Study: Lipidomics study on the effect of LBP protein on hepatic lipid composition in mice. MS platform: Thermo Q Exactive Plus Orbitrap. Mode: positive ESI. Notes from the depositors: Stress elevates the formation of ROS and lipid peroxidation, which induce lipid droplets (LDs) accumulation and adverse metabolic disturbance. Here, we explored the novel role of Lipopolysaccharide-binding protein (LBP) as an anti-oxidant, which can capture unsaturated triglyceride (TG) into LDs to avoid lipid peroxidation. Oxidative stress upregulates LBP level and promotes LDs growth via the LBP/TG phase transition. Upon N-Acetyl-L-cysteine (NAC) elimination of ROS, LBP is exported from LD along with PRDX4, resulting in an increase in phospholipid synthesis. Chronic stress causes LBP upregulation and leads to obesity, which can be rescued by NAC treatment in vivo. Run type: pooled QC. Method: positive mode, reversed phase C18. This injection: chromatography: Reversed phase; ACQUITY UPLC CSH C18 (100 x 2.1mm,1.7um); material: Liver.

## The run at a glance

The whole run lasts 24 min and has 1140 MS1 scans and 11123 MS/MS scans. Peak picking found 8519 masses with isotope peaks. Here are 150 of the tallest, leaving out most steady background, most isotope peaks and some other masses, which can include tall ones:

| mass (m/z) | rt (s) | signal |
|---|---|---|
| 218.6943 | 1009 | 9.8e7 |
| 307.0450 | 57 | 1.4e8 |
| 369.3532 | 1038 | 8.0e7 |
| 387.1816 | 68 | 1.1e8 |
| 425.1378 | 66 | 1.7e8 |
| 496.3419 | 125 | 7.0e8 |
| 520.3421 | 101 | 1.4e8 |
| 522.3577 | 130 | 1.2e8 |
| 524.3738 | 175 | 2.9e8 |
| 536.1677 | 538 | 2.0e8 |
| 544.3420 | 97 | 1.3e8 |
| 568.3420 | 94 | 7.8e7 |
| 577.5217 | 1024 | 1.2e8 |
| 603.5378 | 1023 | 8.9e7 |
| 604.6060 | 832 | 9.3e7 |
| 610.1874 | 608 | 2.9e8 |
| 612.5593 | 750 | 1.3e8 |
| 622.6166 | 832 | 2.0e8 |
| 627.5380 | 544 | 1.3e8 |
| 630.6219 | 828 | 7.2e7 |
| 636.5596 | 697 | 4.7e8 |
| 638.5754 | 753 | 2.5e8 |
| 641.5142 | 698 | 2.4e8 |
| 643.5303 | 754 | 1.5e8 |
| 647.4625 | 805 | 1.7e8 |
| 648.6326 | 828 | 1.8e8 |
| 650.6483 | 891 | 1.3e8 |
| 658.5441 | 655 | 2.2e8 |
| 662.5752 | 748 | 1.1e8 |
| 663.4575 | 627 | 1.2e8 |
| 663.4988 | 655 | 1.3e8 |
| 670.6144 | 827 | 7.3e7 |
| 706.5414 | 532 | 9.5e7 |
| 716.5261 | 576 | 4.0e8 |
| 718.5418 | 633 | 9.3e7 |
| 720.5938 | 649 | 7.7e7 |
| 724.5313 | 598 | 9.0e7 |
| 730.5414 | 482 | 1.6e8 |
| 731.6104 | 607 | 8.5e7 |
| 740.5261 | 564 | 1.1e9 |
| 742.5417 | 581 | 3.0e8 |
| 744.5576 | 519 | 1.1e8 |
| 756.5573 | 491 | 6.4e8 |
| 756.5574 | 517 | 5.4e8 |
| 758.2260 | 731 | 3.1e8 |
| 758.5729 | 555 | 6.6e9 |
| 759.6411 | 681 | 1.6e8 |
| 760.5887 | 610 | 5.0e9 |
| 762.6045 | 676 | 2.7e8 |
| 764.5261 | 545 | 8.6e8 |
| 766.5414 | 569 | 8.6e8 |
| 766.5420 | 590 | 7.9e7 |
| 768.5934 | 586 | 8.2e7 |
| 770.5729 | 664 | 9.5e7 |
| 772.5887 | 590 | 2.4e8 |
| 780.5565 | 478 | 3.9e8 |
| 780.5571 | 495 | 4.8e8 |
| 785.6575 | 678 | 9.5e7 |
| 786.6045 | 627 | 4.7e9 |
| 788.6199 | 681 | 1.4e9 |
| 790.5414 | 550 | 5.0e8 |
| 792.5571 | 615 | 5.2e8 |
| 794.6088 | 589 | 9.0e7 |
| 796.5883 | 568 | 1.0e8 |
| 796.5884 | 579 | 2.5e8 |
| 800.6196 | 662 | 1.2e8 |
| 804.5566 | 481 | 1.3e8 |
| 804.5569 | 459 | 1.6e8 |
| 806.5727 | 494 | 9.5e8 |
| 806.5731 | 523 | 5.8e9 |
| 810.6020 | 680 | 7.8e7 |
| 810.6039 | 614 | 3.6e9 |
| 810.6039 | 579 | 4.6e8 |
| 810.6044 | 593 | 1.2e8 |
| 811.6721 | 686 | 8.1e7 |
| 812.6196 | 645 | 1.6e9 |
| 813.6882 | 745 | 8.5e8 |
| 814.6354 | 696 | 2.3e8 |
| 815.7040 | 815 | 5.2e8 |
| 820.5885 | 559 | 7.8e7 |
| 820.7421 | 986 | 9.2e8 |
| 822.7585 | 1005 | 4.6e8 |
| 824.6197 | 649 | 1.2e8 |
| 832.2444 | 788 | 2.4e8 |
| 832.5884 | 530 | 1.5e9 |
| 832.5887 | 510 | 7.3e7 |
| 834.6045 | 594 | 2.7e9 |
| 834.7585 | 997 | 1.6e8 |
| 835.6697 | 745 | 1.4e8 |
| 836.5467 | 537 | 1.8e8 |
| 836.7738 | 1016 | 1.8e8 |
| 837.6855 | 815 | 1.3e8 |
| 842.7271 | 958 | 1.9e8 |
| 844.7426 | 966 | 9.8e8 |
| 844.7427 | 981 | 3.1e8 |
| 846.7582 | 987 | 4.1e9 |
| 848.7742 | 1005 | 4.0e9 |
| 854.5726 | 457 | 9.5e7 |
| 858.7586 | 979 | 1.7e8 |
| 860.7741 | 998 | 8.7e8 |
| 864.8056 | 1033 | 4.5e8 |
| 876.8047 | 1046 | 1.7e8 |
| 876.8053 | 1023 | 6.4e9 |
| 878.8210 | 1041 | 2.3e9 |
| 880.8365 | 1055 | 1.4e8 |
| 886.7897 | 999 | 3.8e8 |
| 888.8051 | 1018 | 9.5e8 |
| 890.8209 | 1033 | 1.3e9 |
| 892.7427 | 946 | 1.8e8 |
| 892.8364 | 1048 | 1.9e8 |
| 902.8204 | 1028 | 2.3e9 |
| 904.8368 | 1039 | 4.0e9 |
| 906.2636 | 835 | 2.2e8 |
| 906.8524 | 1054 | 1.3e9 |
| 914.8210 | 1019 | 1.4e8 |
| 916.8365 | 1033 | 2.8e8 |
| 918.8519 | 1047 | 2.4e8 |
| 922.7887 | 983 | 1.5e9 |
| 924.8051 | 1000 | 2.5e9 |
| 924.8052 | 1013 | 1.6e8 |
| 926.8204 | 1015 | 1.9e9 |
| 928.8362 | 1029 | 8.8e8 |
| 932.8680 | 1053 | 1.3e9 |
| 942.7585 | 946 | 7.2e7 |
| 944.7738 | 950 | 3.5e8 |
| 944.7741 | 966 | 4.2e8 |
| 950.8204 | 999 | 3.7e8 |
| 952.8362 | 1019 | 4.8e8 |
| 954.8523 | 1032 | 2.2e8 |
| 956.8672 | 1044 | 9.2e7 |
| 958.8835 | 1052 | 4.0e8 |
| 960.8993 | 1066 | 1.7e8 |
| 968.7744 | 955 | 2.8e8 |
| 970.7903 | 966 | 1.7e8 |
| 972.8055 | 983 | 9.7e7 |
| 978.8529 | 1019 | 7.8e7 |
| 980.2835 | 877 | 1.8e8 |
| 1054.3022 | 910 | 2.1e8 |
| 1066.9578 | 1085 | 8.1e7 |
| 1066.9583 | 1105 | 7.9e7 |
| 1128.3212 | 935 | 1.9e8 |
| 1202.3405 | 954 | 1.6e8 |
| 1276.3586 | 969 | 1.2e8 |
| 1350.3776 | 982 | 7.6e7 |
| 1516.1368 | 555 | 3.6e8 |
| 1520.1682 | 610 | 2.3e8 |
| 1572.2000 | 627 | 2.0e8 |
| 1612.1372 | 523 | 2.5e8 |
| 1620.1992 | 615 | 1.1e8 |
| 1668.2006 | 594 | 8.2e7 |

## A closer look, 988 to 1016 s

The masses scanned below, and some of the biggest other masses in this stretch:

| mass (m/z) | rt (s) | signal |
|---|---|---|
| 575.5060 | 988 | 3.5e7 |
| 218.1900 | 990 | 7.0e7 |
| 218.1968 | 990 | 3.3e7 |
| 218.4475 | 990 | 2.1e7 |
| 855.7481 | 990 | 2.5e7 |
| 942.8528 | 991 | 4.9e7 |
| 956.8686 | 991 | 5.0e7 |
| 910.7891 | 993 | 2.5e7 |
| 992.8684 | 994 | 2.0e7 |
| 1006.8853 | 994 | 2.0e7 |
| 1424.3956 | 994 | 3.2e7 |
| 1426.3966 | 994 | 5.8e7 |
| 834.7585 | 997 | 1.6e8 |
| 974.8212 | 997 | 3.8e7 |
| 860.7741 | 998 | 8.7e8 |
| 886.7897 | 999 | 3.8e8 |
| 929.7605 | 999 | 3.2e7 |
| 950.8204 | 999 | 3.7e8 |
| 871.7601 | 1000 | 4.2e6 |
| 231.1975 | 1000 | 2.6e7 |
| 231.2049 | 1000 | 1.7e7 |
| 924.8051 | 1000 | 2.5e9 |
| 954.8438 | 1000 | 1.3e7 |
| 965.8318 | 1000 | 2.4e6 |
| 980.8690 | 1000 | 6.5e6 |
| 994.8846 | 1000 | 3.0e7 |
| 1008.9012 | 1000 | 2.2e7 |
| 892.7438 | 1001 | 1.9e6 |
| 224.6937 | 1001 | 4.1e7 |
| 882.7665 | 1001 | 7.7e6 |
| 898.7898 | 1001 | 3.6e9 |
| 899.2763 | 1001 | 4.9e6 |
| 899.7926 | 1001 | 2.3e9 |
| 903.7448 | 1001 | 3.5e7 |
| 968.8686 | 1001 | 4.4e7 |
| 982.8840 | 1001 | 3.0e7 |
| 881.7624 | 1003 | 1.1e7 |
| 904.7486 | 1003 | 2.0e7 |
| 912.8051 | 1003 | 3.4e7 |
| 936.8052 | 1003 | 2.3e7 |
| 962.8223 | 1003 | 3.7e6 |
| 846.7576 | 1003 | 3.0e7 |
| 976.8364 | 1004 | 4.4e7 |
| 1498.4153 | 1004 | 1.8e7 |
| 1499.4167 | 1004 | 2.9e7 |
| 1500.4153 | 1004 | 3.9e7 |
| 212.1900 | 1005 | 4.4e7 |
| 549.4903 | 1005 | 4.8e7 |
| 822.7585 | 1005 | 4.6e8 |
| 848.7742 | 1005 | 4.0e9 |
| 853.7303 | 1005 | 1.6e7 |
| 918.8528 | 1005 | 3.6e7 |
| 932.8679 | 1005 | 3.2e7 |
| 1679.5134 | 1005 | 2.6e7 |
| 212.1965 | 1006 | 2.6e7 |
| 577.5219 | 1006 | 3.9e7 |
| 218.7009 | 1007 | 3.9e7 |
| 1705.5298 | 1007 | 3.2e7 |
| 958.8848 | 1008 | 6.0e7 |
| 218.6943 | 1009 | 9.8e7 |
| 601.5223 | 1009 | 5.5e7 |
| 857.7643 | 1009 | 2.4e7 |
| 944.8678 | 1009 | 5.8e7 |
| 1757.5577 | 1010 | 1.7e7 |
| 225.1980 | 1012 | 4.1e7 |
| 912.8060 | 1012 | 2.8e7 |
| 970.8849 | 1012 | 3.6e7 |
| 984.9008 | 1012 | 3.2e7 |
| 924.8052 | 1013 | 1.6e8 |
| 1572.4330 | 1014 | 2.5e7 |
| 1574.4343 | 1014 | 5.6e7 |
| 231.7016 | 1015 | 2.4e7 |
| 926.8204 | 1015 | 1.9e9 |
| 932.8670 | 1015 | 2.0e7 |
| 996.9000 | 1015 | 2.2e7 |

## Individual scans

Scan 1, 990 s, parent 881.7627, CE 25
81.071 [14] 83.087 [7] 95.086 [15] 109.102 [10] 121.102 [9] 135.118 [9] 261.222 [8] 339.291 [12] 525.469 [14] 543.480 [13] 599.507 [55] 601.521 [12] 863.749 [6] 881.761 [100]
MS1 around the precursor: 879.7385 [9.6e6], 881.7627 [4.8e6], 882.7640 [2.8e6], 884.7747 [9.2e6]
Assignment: Low-mass fragments fit 135.118 C10H15+, 121.102 C9H13+, 109.102 C8H13+, 95.086 C7H11+, 83.087 C6H11+, 81.071 C6H9+.

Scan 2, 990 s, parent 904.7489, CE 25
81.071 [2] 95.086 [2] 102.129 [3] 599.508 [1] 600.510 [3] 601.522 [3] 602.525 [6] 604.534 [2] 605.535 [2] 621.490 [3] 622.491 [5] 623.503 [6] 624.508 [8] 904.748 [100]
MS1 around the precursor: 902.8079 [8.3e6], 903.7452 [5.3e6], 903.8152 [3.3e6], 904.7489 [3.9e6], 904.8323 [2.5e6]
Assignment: Best ion formula, uncertain: C57H100NaO6+. The selected precursor is its M+1 isotope peak.

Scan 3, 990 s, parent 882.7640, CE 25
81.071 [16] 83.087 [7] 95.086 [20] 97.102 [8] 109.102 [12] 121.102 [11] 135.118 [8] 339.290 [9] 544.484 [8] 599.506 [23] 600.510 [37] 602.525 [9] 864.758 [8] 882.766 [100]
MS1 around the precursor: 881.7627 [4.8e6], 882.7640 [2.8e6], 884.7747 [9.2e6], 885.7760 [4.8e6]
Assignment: Ion formula C57H101O6+; adduct and structure open. (p = 0.92) Likely class: Glycerolipids. The selected precursor is its M+1 isotope peak.

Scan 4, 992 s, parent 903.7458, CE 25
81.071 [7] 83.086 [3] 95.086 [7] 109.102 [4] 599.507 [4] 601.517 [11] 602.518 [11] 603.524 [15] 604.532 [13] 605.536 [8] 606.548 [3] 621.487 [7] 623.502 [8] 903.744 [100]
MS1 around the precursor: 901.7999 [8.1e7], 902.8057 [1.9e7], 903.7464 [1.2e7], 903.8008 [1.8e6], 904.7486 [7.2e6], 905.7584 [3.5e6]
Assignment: Best ion formula, uncertain: C57H100NaO6+.

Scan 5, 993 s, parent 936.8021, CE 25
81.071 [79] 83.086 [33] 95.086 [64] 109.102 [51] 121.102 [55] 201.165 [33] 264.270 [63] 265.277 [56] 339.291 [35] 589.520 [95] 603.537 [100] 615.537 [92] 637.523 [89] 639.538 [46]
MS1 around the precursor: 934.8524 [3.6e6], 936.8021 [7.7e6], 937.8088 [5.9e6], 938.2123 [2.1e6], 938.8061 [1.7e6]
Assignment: Ion formula C60H106NO6+; adduct and structure open. (p = 1.00). Likely class: Glycerolipids.
Peak assignments:
- 639.538: C42H71O4+
- 637.523: C42H69O4+
- 339.291: C21H39O3+
- 264.270: C18H34N+
- 201.165: C15H21+
- 121.102: C9H13+
- 109.102: C8H13+
- 95.086: C7H11+
- 83.086: C6H11+
- 81.071: C6H9+

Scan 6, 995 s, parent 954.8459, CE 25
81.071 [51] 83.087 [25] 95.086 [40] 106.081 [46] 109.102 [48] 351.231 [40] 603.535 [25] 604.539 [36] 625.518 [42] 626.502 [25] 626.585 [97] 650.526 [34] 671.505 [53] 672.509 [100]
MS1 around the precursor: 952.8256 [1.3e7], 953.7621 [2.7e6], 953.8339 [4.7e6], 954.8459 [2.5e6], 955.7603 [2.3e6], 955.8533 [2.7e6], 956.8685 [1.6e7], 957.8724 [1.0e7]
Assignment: Best ion formula, uncertain: C59H113NNaO6+. Another ion of the same compound would help confirm this.

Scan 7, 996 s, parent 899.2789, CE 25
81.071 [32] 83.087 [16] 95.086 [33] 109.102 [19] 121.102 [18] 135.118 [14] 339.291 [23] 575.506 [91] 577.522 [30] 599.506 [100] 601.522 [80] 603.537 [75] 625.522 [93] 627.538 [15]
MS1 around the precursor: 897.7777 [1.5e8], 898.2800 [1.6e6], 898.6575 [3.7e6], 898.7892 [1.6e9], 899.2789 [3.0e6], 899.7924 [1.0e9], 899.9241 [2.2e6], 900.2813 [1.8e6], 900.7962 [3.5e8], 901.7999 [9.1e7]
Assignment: Low-mass fragments fit 135.118 C10H15+, 121.102 C9H13+, 109.102 C8H13+, 95.086 C7H11+, 83.087 C6H11+, 81.071 C6H9+. The spectrum may be mixed.

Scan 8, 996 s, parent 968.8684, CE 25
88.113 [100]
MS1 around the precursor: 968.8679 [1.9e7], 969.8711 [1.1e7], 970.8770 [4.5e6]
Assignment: Best ion formula, uncertain: C62H114NO6+. This scan alone may not settle the call. (p = 0.70)

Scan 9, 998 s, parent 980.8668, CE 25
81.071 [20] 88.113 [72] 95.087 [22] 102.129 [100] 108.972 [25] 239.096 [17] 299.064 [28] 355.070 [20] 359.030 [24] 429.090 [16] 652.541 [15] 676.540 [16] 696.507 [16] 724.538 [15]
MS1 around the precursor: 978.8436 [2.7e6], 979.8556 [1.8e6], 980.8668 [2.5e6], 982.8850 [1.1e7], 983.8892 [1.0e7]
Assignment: Best ion formula, uncertain: C63H114NO6+. (p = 0.76). Likely class: Glycerolipids.
Peak assignments:
- 239.096: C15H13NO2+•
- 95.087: C7H11+
- 81.071: C6H9+

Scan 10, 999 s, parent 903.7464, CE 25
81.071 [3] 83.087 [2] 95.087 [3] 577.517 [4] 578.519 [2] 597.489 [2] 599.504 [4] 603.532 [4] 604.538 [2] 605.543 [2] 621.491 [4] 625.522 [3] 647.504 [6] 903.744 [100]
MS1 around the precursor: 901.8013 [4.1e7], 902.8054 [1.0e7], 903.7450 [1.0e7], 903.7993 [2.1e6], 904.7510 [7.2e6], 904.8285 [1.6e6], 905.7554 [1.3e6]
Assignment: Best ion formula, uncertain: C57H100NaO6+. (p = 0.56).
Peak assignments:
- 903.744: C57H100NaO6+ (precursor)
- 647.504: C41H68NaO4+
- 599.504: C37H68NaO4+
- 597.489: C37H66NaO4+
- 95.087: C7H11+
- 83.087: C6H11+
- 81.071: C6H9+

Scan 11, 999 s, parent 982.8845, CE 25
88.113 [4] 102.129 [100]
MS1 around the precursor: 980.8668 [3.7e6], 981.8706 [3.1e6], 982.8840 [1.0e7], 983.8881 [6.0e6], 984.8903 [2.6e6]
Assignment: Best ion formula, uncertain: C63H116NO6+. This scan alone may not settle the call. (p = 0.88)

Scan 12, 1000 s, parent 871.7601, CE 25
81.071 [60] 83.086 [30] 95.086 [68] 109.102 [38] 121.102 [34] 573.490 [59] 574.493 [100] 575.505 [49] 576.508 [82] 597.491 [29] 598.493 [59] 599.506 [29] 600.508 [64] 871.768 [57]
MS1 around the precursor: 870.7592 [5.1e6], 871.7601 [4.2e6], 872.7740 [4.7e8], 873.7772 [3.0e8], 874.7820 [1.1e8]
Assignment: Ion formula C55H100NO6+; adduct and structure open. (p = 0.96) Likely class: Glycerolipids. The selected precursor is its M+1 isotope peak.

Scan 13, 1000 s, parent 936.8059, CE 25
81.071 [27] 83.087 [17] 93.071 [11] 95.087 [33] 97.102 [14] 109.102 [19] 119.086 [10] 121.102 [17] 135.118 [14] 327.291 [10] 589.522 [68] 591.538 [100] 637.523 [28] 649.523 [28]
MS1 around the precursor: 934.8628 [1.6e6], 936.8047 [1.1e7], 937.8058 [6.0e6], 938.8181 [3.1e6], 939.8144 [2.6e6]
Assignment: Lipid: TG 57:7 (C60H102O6, [M+NH4]+).
Peak assignments:
- 649.523: C43H69O4+
- 637.523: C42H69O4+
- 591.538: C38H71O4+
- 589.522: C38H69O4+
- 327.291: C20H39O3+
- 135.118: C10H15+
- 121.102: C9H13+
- 119.086: C9H11+
- 109.102: C8H13+
- 97.102: C7H13+
- 95.087: C7H11+
- 93.071: C7H9+
- 83.087: C6H11+
- 81.071: C6H9+

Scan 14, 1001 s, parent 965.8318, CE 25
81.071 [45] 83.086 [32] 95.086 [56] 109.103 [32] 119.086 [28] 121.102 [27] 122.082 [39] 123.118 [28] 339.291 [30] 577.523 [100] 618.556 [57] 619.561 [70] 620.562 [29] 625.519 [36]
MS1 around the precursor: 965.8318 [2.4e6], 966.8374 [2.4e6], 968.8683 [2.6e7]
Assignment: Low-mass fragments fit 123.118 C9H15+, 122.082 C4H12NO3+, 121.102 C9H13+, 119.086 C9H11+, 109.103 C8H13+, 95.086 C7H11+, 83.086 C6H11+, 81.071 C6H9+.

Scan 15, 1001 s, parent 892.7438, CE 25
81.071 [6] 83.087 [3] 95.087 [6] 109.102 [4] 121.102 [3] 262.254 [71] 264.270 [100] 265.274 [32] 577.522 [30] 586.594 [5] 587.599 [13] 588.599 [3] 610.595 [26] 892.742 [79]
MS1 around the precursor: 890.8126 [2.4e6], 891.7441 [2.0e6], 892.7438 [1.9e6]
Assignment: Ion formula C55H99NNaO6+; adduct and structure open. Another ion of the same compound would help confirm this.

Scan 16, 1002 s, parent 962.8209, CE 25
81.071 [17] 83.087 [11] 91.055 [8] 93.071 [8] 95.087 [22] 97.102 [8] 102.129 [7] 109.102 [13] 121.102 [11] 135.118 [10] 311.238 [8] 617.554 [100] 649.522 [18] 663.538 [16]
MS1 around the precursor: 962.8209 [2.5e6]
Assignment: Level 3: TG 59:8 | C62H104O6 | [M+NH4]+.
Peak assignments:
- 663.538: C44H71O4+
- 649.522: C43H69O4+
- 617.554: C40H73O4+
- 135.118: C10H15+
- 121.102: C9H13+
- 109.102: C8H13+
- 102.129: C6H16N+
- 97.102: C7H13+
- 95.087: C7H11+
- 93.071: C7H9+
- 91.055: C7H7+
- 83.087: C6H11+
- 81.071: C6H9+

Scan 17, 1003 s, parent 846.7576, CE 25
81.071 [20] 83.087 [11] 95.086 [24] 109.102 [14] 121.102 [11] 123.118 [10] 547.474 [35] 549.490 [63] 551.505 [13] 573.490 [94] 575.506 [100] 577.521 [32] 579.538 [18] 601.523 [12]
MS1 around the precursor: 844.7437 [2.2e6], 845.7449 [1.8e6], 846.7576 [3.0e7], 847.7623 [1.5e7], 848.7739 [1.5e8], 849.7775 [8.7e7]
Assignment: Level 3: TG 50:3 | C53H96O6 | [M+NH4]+.
Peak assignments:
- 601.523: C39H69O4+
- 579.538: C37H71O4+
- 573.490: C37H65O4+
- 549.490: C35H65O4+
- 123.118: C9H15+
- 121.102: C9H13+
- 109.102: C8H13+
- 95.086: C7H11+
- 83.087: C6H11+
- 81.071: C6H9+

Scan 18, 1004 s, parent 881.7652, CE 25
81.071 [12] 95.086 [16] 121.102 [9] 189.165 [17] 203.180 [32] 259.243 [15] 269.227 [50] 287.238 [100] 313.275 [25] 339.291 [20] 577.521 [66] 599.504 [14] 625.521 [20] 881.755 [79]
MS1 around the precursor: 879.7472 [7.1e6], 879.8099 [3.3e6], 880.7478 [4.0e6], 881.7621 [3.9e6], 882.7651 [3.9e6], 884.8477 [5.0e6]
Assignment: Elutes with scan 4, and the two masses fit one molecule, C57H100O6, as [M+Na]+ there and [M+H]+ here. So this ion is probably C57H101O6+.

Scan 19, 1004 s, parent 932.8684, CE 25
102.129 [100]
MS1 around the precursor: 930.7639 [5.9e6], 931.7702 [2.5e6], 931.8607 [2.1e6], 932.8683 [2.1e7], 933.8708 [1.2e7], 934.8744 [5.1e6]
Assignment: Best ion formula, uncertain: C59H114NO6+. (p = 0.82) Likely class: Glycerolipids.

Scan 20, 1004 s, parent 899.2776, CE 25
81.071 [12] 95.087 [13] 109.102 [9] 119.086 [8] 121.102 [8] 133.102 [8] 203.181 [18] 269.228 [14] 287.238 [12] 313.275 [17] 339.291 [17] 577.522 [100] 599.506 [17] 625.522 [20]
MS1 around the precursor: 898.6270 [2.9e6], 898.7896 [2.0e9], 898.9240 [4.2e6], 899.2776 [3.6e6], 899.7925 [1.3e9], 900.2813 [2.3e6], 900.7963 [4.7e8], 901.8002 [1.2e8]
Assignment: Low-mass fragments fit 133.102 C10H13+, 121.102 C9H13+, 119.086 C9H11+, 109.102 C8H13+, 95.087 C7H11+, 81.071 C6H9+. The spectrum may be mixed.

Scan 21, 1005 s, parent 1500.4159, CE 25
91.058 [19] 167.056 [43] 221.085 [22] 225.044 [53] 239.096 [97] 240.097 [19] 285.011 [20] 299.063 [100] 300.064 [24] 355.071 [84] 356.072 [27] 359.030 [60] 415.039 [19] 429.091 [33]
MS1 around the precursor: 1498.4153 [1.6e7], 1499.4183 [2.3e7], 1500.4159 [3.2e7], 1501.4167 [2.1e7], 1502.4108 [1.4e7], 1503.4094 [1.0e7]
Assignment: Likely siloxane background ion. (p = 0.95)

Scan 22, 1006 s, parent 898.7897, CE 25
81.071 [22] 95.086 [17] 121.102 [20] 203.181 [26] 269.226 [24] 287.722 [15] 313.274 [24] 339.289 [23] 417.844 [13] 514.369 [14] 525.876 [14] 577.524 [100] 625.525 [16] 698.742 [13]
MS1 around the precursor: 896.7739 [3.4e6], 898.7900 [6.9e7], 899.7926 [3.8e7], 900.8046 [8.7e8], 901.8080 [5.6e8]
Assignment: This mass peaks at the same time as that of scan 4, and the two masses fit one molecule, C57H100O6, as [M+Na]+ there and [M+NH4]+ here. The ion is then C57H104NO6+.
Peak assignments:
- 625.525: C41H69O4+
- 577.524: C37H69O4+
- 514.369: C32H50O5+•
- 203.181: C15H23+
- 121.102: C9H13+
- 95.086: C7H11+
- 81.071: C6H9+

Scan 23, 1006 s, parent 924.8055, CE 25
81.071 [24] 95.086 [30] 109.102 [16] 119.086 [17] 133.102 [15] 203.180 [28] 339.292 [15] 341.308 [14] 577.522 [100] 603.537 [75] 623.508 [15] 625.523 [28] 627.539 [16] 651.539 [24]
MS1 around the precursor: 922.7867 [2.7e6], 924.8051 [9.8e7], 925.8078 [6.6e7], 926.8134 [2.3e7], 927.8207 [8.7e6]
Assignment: Lipid: TG 56:6 (C59H102O6, [M+NH4]+).
Peak assignments:
- 651.539: C43H71O4+
- 627.539: C41H71O4+
- 625.523: C41H69O4+
- 623.508: C41H67O4+
- 603.537: C39H71O4+
- 577.522: C37H69O4+
- 341.308: C21H41O3+
- 339.292: C21H39O3+
- 203.180: C15H23+
- 133.102: C10H13+
- 119.086: C9H11+
- 109.102: C8H13+
- 95.086: C7H11+
- 81.071: C6H9+

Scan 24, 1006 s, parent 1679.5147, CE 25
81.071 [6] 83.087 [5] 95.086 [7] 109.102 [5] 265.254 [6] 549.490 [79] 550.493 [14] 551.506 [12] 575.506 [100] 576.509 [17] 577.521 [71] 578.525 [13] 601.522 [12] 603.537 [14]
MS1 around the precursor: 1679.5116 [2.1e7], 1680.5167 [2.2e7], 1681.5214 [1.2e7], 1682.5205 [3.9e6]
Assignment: Ion formula C106H200NO12+; adduct and structure open. Another ion of the same compound would help confirm this. Much of the strong signal is not assigned to this ion.

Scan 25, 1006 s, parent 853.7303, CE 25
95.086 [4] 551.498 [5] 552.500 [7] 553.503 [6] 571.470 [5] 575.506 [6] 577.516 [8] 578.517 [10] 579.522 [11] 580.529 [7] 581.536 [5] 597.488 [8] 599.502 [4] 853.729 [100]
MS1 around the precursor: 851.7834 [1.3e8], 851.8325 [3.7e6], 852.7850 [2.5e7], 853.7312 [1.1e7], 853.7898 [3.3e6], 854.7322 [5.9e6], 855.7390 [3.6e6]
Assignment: Ion formula C53H98NaO6+; adduct and structure open. Another ion of the same compound would help confirm this.

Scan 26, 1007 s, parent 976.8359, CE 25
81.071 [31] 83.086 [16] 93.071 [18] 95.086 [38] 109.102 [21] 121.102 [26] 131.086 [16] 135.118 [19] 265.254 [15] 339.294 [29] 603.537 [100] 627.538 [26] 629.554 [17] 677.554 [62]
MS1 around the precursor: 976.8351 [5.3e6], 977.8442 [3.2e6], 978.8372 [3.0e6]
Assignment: Ion formula C63H110NO6+; adduct and structure open. (p = 0.99). Likely class: Glycerolipids.
Peak assignments:
- 677.554: C45H73O4+
- 629.554: C41H73O4+
- 627.538: C41H71O4+
- 603.537: C39H71O4+
- 339.294: C24H37N+•
- 265.254: C18H33O+
- 135.118: C10H15+
- 131.086: C10H11+
- 121.102: C9H13+
- 109.102: C8H13+
- 95.086: C7H11+
- 93.071: C7H9+
- 83.086: C6H11+
- 81.071: C6H9+

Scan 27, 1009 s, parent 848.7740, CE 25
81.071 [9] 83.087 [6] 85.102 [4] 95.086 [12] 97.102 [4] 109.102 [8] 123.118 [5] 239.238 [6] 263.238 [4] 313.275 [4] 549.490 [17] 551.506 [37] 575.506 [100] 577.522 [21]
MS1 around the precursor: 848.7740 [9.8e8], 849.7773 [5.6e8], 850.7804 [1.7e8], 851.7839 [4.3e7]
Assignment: Level 3: TG 50:2 | C53H98O6 | [M+NH4]+.
Peak assignments:
- 577.522: C37H69O4+
- 551.506: C35H67O4+
- 549.490: C35H65O4+
- 239.238: C16H31O+
- 123.118: C9H15+
- 109.102: C8H13+
- 95.086: C7H11+
- 83.087: C6H11+
- 81.071: C6H9+

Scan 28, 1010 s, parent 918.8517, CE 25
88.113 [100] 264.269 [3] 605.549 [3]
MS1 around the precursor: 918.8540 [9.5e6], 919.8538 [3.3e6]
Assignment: Best ion formula, uncertain: C58H112NO6+. (p = 0.68)

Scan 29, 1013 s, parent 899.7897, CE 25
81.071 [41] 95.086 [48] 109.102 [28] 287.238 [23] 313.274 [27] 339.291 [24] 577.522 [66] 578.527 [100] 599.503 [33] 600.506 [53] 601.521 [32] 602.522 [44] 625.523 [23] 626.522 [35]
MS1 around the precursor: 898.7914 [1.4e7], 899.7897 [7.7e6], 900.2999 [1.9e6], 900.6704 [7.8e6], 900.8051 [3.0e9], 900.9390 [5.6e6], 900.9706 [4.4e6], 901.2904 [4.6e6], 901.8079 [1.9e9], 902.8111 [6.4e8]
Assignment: Ion formula C57H104NO6+; adduct and structure open. (p = 0.98) Likely class: Glycerolipids. The selected precursor is its M+1 isotope peak.

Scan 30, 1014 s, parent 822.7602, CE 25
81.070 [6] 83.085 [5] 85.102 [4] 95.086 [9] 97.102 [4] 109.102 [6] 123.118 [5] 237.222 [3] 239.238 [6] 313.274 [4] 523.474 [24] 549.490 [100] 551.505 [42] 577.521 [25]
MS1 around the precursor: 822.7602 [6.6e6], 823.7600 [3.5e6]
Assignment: Lipid: TG 48:1 (C51H96O6, [M+NH4]+).
Peak assignments:
- 123.118: C9H15+
- 109.102: C8H13+
- 95.086: C7H11+
- 83.085: C6H11+
- 81.070: C6H9+

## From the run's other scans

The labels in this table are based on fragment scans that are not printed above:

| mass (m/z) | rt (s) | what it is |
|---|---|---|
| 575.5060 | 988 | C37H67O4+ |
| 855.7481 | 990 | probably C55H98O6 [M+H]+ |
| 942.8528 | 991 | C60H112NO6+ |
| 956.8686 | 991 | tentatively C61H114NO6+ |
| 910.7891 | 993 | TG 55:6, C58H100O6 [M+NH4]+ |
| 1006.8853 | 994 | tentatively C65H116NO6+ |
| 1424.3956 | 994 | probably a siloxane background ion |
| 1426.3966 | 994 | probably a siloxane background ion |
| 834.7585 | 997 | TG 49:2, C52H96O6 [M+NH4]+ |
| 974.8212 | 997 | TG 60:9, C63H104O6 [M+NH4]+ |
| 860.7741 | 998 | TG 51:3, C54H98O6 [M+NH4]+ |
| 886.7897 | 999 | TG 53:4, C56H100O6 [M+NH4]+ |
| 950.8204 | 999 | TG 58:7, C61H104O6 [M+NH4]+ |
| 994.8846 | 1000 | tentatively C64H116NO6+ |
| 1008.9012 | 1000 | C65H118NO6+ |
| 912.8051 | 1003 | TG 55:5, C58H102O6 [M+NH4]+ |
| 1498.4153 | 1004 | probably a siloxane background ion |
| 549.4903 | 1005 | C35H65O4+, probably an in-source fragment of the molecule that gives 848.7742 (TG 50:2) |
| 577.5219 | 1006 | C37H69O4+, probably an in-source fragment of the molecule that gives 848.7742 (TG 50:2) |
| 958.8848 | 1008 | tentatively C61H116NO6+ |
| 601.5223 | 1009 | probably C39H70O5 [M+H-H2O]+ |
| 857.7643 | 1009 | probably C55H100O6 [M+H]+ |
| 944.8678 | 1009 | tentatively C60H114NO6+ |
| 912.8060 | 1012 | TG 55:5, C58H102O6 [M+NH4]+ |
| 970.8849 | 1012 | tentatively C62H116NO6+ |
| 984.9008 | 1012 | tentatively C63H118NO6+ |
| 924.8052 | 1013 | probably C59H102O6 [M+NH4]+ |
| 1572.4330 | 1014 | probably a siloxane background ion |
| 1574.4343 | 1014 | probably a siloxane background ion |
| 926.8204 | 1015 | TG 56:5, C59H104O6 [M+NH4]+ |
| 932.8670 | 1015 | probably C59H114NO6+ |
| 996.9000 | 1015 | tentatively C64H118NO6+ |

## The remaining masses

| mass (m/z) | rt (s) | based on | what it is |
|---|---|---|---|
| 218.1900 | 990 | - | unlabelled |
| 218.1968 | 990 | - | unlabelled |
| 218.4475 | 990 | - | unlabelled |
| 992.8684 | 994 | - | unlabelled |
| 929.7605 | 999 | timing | probably [M+Na]+ of the molecule that gives 924.8051 (TG 56:6) |
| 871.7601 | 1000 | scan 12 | perhaps an isotope peak of C55H100NO6+ |
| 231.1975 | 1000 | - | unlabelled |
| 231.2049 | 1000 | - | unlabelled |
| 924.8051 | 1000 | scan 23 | TG 56:6, C59H102O6 [M+NH4]+ |
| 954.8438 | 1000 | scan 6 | tentatively C59H113NNaO6+ |
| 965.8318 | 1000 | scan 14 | unlabelled |
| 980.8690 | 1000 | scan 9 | tentatively C63H114NO6+ |
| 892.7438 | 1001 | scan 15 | probably C55H99NNaO6+ |
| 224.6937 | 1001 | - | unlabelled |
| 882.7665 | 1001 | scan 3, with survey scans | probably an isotope peak of 881.7624 |
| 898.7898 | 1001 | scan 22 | tentatively C57H104NO6+, which with 881.7624 and 903.7448 fits [M+NH4]+ of C57H100O6 |
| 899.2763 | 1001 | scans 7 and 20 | unlabelled |
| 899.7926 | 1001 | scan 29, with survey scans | probably an isotope peak of 898.7898 |
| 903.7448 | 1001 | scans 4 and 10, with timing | probably [M+Na]+ of the molecule that gives 898.7898 (tentatively C57H100O6) |
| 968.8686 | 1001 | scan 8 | tentatively C62H114NO6+ |
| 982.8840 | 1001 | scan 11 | tentatively C63H116NO6+ |
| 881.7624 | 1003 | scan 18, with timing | probably [M+H]+ of the molecule that gives 898.7898 (tentatively C57H100O6) |
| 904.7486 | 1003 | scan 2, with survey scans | probably an isotope peak of 903.7448 |
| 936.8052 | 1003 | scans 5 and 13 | TG 57:7, C60H102O6 [M+NH4]+ |
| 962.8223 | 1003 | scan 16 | TG 59:8, C62H104O6 [M+NH4]+ |
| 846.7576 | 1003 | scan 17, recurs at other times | TG 50:3, C53H96O6 [M+NH4]+ (perhaps background, or a peak's tail) |
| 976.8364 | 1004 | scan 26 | C63H110NO6+ |
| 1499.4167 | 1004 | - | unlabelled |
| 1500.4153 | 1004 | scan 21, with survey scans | probably an isotope peak of 1499.4167 |
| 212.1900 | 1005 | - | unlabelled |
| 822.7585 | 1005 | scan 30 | TG 48:1, C51H96O6 [M+NH4]+ |
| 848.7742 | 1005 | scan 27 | TG 50:2, C53H98O6 [M+NH4]+ |
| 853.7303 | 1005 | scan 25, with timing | probably [M+Na]+ of the molecule that gives 848.7742 (TG 50:2) |
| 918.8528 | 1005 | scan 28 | tentatively C58H112NO6+ |
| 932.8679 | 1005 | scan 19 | tentatively C59H114NO6+ |
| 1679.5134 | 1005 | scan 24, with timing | probably [2M+NH4]+ of the molecule that gives 848.7742 (TG 50:2) |
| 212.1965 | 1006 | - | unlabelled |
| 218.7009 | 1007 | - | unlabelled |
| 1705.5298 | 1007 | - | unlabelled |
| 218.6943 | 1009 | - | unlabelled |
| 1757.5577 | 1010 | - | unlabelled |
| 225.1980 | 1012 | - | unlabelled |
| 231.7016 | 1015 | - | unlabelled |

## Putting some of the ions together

- At 1000 s, 2 masses probably come from one molecule, TG 56:6 (C59H102O6): 924.8051 [M+NH4]+ and 929.7605 [M+Na]+.
- At 1001 s, 3 masses probably come from one molecule, C57H100O6: 898.7898 [M+NH4]+, 881.7624 [M+H]+ and 903.7448 [M+Na]+.
- At 1005 s, 5 masses probably come from one molecule, TG 50:2 (C53H98O6): 848.7742 [M+NH4]+, 853.7303 [M+Na]+, 1679.5134 [2M+NH4]+, 549.4903 fragment and 577.5219 fragment.